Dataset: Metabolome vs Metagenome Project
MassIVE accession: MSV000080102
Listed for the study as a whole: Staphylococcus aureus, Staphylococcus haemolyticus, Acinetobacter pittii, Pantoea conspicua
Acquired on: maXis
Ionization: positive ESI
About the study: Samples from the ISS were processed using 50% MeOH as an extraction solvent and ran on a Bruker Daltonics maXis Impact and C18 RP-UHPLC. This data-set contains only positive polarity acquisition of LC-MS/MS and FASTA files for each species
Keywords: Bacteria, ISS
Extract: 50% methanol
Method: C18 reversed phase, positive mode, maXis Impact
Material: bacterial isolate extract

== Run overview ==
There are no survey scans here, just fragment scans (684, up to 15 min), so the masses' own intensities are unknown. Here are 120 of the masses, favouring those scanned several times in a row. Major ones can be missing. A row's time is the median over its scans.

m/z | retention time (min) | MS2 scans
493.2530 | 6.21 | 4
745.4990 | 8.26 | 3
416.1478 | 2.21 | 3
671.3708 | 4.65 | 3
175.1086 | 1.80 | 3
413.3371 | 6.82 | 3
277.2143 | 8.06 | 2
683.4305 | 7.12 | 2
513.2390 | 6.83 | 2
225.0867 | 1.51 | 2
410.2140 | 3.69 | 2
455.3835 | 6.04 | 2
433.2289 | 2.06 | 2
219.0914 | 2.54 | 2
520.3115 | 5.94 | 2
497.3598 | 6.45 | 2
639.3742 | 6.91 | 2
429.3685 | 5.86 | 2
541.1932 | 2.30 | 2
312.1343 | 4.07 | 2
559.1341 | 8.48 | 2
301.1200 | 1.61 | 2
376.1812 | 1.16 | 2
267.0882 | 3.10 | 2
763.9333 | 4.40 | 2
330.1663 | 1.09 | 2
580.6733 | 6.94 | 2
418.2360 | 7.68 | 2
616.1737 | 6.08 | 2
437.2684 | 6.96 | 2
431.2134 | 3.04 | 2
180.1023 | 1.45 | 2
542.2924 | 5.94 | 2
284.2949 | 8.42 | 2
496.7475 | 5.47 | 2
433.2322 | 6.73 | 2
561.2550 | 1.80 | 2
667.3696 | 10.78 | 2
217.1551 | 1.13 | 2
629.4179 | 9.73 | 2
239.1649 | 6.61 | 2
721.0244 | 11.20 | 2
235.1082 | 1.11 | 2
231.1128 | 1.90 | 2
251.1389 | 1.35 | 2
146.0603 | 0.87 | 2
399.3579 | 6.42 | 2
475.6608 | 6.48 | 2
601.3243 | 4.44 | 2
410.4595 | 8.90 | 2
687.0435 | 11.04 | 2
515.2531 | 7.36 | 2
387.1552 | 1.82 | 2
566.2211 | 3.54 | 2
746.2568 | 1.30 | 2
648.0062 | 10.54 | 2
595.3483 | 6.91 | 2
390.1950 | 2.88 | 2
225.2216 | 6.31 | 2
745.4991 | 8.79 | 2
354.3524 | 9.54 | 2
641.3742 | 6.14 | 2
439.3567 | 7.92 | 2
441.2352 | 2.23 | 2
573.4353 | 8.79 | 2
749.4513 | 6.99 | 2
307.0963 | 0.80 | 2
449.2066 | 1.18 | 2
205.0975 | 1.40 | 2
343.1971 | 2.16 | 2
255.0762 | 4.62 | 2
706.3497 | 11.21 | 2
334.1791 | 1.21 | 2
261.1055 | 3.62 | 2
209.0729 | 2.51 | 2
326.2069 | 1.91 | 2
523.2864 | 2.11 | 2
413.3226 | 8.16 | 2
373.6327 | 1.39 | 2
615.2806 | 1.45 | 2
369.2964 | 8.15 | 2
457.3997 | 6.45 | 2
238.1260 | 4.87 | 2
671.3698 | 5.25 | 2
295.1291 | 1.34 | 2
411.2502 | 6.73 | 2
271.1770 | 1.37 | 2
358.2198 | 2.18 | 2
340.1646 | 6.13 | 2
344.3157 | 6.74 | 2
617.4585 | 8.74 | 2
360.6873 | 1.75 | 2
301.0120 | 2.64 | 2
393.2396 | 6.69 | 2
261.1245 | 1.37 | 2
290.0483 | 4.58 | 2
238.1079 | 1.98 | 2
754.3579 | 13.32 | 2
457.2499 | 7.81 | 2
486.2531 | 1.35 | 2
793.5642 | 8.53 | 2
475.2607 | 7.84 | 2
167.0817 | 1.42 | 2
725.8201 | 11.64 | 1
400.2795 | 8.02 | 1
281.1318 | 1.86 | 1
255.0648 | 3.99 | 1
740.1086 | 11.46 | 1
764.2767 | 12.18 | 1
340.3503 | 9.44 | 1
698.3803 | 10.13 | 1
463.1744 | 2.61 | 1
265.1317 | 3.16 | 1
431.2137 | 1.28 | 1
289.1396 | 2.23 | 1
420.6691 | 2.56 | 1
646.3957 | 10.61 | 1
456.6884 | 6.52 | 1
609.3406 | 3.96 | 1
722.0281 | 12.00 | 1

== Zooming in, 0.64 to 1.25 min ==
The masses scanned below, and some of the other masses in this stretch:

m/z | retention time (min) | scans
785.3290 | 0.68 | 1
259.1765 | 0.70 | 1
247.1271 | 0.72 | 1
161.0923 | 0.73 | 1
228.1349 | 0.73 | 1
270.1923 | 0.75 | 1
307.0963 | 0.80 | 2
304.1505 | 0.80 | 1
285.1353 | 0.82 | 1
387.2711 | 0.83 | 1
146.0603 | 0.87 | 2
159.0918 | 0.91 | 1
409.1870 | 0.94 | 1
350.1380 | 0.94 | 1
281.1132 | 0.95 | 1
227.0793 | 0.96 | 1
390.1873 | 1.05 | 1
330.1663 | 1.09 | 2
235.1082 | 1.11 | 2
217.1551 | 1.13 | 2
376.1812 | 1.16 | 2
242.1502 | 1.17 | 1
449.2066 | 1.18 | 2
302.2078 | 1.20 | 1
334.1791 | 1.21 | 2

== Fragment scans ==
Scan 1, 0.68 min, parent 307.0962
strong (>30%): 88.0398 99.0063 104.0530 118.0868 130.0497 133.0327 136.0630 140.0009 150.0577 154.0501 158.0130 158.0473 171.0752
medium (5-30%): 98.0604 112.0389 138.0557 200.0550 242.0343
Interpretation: Composition C11H19N2O6S+; not identified further. Likely class: Carboxylic acids and derivatives.
Fragment ions:
  88.0398 C3H6NO2+
  98.0604 C5H8NO+
  104.0530 C4H10NS+
  112.0389 C5H6NO2+
  118.0868 C5H12NO2+
  130.0497 C5H8NO3+
  136.0630 C7H8N2O+•
  138.0557 C7H8NO2+
  140.0009 C2H6NO4S+
  150.0577 C5H12NO2S+
  154.0501 C7H8NO3+
  158.0473 C9H6N2O+•
  171.0752 C7H11N2O3+
  200.0550 C8H10NO5+
  242.0343 C9H10N2O4S+•

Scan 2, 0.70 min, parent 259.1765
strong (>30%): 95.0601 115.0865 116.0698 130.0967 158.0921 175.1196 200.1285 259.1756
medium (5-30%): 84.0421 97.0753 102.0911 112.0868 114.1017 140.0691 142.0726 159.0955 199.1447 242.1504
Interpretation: Likely formula C11H22N4O3 ([M+H]+, ion C11H23N4O3+). Likely class: Carboxylic acids and derivatives.
Chance of each structure for C11H22N4O3 [M+H]+:
  Arg-C5:0, CCCCC(=O)NC(CCCNC(=N)N)C(=O)O (in silico): 0.12
  CC(C)CC(=O)NC(CCCNC(=N)N)C(=O)O (in silico): 0.06
  other: 0.82
Fragment ions:
  95.0601 C5H7N2+
  97.0753 C5H9N2+
  102.0911 C5H12NO+
  112.0868 C5H10N3+
  114.1017 C5H12N3+
  115.0865 C5H11N2O+
  116.0698 C5H10NO2+
  130.0967 C5H12N3O+
  140.0691 C5H8N4O+•
  158.0921 C6H12N3O2+
  175.1196 C6H15N4O2+
  199.1447 C10H19N2O2+
  200.1285 C10H18NO3+
  242.1504 C11H20N3O3+
  259.1756 precursor

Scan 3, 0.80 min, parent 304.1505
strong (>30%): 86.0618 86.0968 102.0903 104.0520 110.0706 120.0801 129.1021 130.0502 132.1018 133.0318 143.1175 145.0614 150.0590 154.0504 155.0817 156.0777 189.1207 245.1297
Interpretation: Likely formula C12H21N3O6 ([M+H]+, ion C12H22N3O6+).
Fragment ions:
  86.0968 C5H12N+
  102.0903 C5H12NO+
  110.0706 C5H8N3+
  120.0801 C8H10N+
  129.1021 C6H13N2O+
  130.0502 C5H8NO3+
  132.1018 C6H14NO2+
  143.1175 C7H15N2O+
  145.0614 C5H9N2O3+
  154.0504 C7H8NO3+
  155.0817 C7H11N2O2+

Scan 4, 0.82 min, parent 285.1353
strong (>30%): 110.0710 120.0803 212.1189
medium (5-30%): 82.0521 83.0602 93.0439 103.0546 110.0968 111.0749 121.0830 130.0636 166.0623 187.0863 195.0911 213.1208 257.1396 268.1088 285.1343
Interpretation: Composition C15H17N4O2+; not identified further. Likely class: Carboxylic acids and derivatives.
Chance of each structure:
  CYCLO(-HIS-PHE), O=C1NC(Cc2cnc[nH]2)C(=O)NC1Cc1ccccc1 as [M+H]+: 0.49
  Phe-his, NC(Cc1ccccc1)C(=O)NC(Cc1cnc[nH]1)C(=O)O as [M+H-H2O]+: 0.14
  other: 0.37
Fragment ions:
  83.0602 C4H7N2+
  93.0439 C5H5N2+
  103.0546 C8H7+
  110.0710 C5H8N3+
  110.0968 C7H12N+
  120.0803 C8H10N+
  187.0863 C11H11N2O+
  195.0911 C13H11N2+
  212.1189 C13H14N3+
  257.1396 C14H17N4O+
  268.1088 C15H14N3O2+
  285.1343 precursor

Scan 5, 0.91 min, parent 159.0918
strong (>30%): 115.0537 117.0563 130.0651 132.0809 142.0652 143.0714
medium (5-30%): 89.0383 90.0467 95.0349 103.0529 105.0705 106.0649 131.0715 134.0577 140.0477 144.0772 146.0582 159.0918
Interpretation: Likely formula C10H10N2 ([M+H]+, ion C10H11N2+). Likely class: Indoles and derivatives.
Chance of each structure for C10H10N2 [M+H]+:
  1,2,3,4-tetrahydropyrrolo[2,3-b]indole, c1ccc2c3c([nH]c2c1)NCC3: 0.39
  3-(aziridin-2-yl)-1H-indole, c1ccc2c(C3CN3)c[nH]c2c1: 0.10
  2-(1H-indol-3-yl)ethanimine, N=CCc1c[nH]c2ccccc12: 0.06
  other: 0.45
Fragment ions:
  89.0383 C7H5+
  90.0467 C7H6+•
  105.0705 C8H9+
  106.0649 C7H8N+
  115.0537 C9H7+
  117.0563 C8H7N+•
  130.0651 C9H8N+
  132.0809 C9H10N+
  142.0652 C10H8N+
  159.0918 precursor

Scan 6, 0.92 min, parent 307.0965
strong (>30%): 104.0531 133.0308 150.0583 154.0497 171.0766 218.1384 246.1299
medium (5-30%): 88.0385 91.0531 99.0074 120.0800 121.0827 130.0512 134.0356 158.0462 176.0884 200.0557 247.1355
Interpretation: Likely formula C11H18N2O6S ([M+H]+, ion C11H19N2O6S+). This scan alone may not settle the call.
Chance of each structure for C11H18N2O6S [M+H]+:
  CSCCC(NC(=O)C(CC(=O)O)NC(C)=O)C(=O)O: 0.15
  other: 0.85
Fragment ions:
  88.0385 C3H6NO2+
  99.0074 C4H3O3+
  104.0531 C4H10NS+
  120.0800 C8H10N+
  133.0308 C5H9O2S+
  150.0583 C5H12NO2S+
  154.0497 C7H8NO3+
  171.0766 C7H11N2O3+
  200.0557 C8H10NO5+

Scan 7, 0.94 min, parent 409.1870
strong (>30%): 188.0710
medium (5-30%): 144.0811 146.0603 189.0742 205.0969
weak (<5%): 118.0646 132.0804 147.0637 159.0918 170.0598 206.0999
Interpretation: Composition C22H25N4O4+; not identified further. Likely class: Indoles and derivatives.
Fragment ions:
  144.0811 C10H10N+
  146.0603 C9H8NO+
  159.0918 C10H11N2+
  170.0598 C11H8NO+
  188.0710 C11H10NO2+
  205.0969 C11H13N2O2+

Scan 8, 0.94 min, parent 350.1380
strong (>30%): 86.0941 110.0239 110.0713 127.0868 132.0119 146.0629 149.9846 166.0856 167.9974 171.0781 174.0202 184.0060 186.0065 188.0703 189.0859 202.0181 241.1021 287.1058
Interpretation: Ion formula probably C13H24N3O6S+. This scan alone may not settle the call.
Fragment ions:
  110.0239 C5H4NO2+
  110.0713 C5H8N3+
  127.0868 C6H11N2O+
  132.0119 C4H6NO2S+
  146.0629 C6H12NOS+
  149.9846 C3H4NO4S+
  166.0856 C9H12NO2+
  171.0781 C10H9N3+•
  184.0060 C7H6NO3S+
  186.0065 C3H8NO6S+
  188.0703 C11H10NO2+
  189.0859 C7H13N2O4+
  202.0181 C10H6N2OS+•
  287.1058 C12H19N2O4S+

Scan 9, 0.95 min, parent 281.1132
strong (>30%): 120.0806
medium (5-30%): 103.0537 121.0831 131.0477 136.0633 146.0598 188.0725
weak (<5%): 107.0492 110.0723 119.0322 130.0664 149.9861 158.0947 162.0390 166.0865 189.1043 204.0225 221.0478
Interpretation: Likely formula C13H16N2O5 ([M+H]+, ion C13H17N2O5+).
Chance of each structure for C13H16N2O5 [M+H]+:
  beta-aspartyl-phenylalanine, NC(CC(=O)NC(Cc1ccccc1)C(=O)O)C(=O)O: 0.54
  Asp-Phe, NC(CC(=O)O)C(=O)NC(Cc1ccccc1)C(=O)O: 0.06
  other: 0.40
Fragment ions:
  103.0537 C8H7+
  107.0492 C7H7O+
  120.0806 C8H10N+
  136.0633 C7H8N2O+•
  146.0598 C9H8NO+
  162.0390 C5H8NO5+
  166.0865 C9H12NO2+

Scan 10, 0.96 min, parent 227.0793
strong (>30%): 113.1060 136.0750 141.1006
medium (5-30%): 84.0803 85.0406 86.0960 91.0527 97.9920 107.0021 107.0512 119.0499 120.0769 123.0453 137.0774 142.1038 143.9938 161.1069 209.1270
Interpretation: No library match. No formula scored well. Fragments with one fitting formula: 86.0960 C5H12N+, 84.0803 C5H10N+.

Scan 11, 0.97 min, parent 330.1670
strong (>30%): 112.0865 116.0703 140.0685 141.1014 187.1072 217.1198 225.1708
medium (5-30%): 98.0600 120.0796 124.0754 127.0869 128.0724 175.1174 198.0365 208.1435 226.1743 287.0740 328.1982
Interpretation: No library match. No formula scored well. Precursor loses C8H13NO5 to 127.0869. Fragments with one fitting formula: 127.0869 C6H11N2O+, 116.0703 C5H10NO2+, 112.0865 C5H10N3+.

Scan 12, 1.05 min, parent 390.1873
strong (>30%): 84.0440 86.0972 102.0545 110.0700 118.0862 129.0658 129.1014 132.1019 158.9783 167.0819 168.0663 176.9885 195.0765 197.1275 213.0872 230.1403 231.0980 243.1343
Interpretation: Ion formula probably C16H28N3O8+.
Chance of each structure for C16H27N3O8 [M+H]+:
  Glu-Glu-Leu, CC(C)CC(NC(=O)C(CCC(=O)O)NC(=O)C(N)CCC(=O)O)C(=O)O: 0.19
  Glu-Glu-Ile, CCC(C)C(NC(=O)C(CCC(=O)O)NC(=O)C(N)CCC(=O)O)C(=O)O: 0.12
  Ile-Glu-Glu, CCC(C)C(N)C(=O)NC(CCC(=O)O)C(=O)NC(CCC(=O)O)C(=O)O: 0.06
  other: 0.63
Fragment ions:
  84.0440 C4H6NO+
  86.0972 C5H12N+
  102.0545 C4H8NO2+
  118.0862 C5H12NO2+
  129.0658 C5H9N2O2+
  129.1014 C6H13N2O+
  132.1019 C6H14NO2+
  167.0819 C8H11N2O2+
  168.0663 C8H10NO3+
  195.0765 C9H11N2O3+
  197.1275 C10H17N2O2+
  213.0872 C9H13N2O4+
  230.1403 C14H18N2O+•
  231.0980 C9H15N2O5+
  243.1343 C11H19N2O4+

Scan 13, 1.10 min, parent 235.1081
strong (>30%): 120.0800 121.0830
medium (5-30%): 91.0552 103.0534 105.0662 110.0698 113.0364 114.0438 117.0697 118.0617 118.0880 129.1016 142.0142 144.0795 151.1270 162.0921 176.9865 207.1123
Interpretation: Composition C12H15N2O3+; not identified further.
Chance of each structure for C12H14N2O3 [M+H]+:
  CYCLO(-PHE-SER), O=C1NC(Cc2ccccc2)C(=O)NC1CO: 0.11
  other: 0.89
Fragment ions:
  103.0534 C8H7+
  105.0662 C3H9N2O2+
  117.0697 C9H9+
  120.0800 C8H10N+
  162.0921 C10H12NO+
  207.1123 C11H15N2O2+

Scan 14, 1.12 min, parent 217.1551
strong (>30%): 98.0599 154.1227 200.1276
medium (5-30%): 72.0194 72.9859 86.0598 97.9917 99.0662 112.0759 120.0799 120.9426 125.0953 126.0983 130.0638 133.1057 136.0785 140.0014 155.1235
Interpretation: Likely formula C10H20N2O3 ([M+H]+, ion C10H21N2O3+).
Fragment ions:
  86.0598 C4H8NO+
  98.0599 C5H8NO+
  112.0759 C6H10NO+
  120.0799 C8H10N+
  125.0953 C8H13O+
  154.1227 C9H16NO+
  200.1276 C10H18NO3+

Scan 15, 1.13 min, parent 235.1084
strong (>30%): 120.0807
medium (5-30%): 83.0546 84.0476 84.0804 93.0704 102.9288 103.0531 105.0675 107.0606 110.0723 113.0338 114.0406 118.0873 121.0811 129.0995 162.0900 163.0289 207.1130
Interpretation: Likely formula C12H14N2O3 ([M+H]+, ion C12H15N2O3+). Likely class: Carboxylic acids and derivatives.
Fragment ions:
  84.0804 C5H10N+
  93.0704 C7H9+
  103.0531 C8H7+
  107.0606 C6H7N2+
  113.0338 C4H5N2O2+
  120.0807 C8H10N+
  207.1130 C11H15N2O2+

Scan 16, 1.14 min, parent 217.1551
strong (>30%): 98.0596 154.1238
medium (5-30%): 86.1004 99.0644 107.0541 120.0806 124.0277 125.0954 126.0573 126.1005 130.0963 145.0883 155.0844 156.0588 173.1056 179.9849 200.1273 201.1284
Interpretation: Ion formula probably C10H21N2O3+.
Fragment ions:
  98.0596 C5H8NO+
  120.0806 C8H10N+
  125.0954 C8H13O+
  145.0883 C10H11N+•
  200.1273 C10H18NO3+

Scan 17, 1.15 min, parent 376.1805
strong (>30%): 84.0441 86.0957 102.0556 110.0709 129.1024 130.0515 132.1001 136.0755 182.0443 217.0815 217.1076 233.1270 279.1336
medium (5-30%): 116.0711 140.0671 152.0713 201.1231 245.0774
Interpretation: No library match. No formula scored well. Fragments with one fitting formula: 152.0713 C8H10NO2+, 129.1024 C6H13N2O+, 116.0711 C5H10NO2+, 110.0709 C5H8N3+, 102.0556 C4H8NO2+, 86.0957 C5H12N+, 84.0441 C4H6NO+.

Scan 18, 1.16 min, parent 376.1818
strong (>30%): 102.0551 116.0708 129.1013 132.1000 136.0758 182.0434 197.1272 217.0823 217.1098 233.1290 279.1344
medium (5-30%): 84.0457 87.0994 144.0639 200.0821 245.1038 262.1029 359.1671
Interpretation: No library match. No formula scored well. Fragments with one fitting formula: 136.0758 C8H10NO+, 116.0708 C5H10NO2+, 102.0551 C4H8NO2+.

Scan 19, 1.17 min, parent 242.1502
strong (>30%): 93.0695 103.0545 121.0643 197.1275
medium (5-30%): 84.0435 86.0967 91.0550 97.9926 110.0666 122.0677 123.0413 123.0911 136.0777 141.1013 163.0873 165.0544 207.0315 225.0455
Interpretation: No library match. No formula scored well. Precursor loses CH3NO to 197.1275. Fragments with one fitting formula: 123.0911 C7H11N2+, 103.0545 C8H7+, 93.0695 C7H9+, 91.0550 C7H7+, 86.0967 C5H12N+, 84.0435 C4H6NO+.

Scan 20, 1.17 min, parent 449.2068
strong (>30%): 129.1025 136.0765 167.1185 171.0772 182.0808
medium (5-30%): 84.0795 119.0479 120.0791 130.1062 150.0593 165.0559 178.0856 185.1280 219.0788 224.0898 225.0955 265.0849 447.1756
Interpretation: Likely formula C18H32N4O7S ([M+H]+, ion C18H33N4O7S+).
Fragment ions:
  119.0479 C6H5N3+•
  129.1025 C6H13N2O+
  136.0765 C8H10NO+
  167.1185 C9H15N2O+
  171.0772 C7H11N2O3+
  178.0856 C10H12NO2+
  182.0808 C9H12NO3+
  185.1280 C9H17N2O2+
  265.0849 C9H17N2O5S+

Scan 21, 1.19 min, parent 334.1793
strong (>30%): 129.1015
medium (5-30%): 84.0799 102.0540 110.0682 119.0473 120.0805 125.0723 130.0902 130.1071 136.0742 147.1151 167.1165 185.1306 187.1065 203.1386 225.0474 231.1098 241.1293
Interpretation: Ion formula probably C14H28N3O4S+.
Fragment ions:
  84.0799 C5H10N+
  102.0540 C4H8NO2+
  120.0805 C8H10N+
  129.1015 C6H13N2O+
  187.1065 C8H15N2O3+
  203.1386 C9H19N2O3+

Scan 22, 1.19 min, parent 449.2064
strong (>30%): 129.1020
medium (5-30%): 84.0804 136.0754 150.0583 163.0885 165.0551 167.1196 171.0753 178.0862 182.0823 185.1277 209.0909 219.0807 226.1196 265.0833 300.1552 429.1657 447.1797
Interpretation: Likely formula C18H32N4O7S ([M+H]+, ion C18H33N4O7S+).
Fragment ions:
  84.0804 C5H10N+
  129.1020 C6H13N2O+
  136.0754 C8H10NO+
  150.0583 C5H12NO2S+
  165.0551 C9H9O3+
  171.0753 C7H11N2O3+
  178.0862 C10H12NO2+
  185.1277 C9H17N2O2+
  209.0909 C10H13N2O3+
  300.1552 C13H22N3O5+

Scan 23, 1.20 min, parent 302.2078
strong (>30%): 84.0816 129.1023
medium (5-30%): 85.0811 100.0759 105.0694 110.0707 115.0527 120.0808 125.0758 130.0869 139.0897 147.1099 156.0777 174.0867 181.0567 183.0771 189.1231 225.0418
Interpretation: Ion formula probably C14H28N3O4+. This scan alone may not settle the call.
Chance of each structure for C14H27N3O4 [M+H]+:
  CC(=O)NC(CC(C)C)C(=O)NC(CCCCN)C(=O)O: 0.13
  other: 0.87
Fragment ions:
  84.0816 C5H10N+
  100.0759 C5H10NO+
  105.0694 C8H9+
  110.0707 C5H8N3+
  120.0808 C8H10N+
  129.1023 C6H13N2O+
  130.0869 C6H12NO2+
  174.0867 C6H12N3O3+
  189.1231 C8H17N2O3+

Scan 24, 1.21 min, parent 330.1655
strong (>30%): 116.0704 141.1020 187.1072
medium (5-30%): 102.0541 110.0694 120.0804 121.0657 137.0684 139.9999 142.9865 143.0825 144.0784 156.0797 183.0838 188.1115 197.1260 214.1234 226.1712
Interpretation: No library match. Ranked ion formulas (unconfirmed): C14H24N3O6+, score 0.11. Fragments with one fitting formula: 120.0804 C8H10N+, 116.0704 C5H10NO2+, 102.0541 C4H8NO2+.

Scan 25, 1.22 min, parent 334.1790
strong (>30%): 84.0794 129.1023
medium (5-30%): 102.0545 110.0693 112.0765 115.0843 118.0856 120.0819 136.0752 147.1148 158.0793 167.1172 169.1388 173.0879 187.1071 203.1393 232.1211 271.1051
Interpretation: Ion formula probably C14H28N3O4S+.
Fragment ions:
  102.0545 C4H8NO2+
  112.0765 C6H10NO+
  118.0856 C5H12NO2+
  129.1023 C6H13N2O+
  136.0752 C8H10NO+
  167.1172 C9H15N2O+
  187.1071 C8H15N2O3+
  203.1393 C9H19N2O3+

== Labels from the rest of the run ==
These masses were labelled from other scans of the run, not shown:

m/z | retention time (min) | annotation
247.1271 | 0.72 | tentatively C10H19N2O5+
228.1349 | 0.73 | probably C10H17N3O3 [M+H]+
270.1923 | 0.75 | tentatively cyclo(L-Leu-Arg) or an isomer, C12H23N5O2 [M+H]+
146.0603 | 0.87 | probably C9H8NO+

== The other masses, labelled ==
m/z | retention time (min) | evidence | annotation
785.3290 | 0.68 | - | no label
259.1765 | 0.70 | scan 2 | probably C11H22N4O3 [M+H]+
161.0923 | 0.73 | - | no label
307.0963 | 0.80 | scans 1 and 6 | probably C11H18N2O6S [M+H]+
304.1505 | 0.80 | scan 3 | probably C12H21N3O6 [M+H]+
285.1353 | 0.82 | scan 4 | C15H17N4O2+
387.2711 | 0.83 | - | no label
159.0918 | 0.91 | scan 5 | probably C10H10N2 [M+H]+
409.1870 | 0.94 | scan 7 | C22H25N4O4+
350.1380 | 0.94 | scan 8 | tentatively C13H24N3O6S+
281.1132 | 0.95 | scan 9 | probably C13H16N2O5 [M+H]+
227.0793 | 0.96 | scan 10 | no label
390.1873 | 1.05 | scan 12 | tentatively C16H28N3O8+
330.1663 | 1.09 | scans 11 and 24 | no label
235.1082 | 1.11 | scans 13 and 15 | probably C12H14N2O3 [M+H]+
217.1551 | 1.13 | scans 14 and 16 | probably C10H20N2O3 [M+H]+
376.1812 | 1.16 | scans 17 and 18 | no label
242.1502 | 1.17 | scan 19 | no label
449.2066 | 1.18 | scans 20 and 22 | probably C18H32N4O7S [M+H]+
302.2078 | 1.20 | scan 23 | tentatively C14H28N3O4+
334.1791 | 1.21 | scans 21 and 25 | tentatively C14H28N3O4S+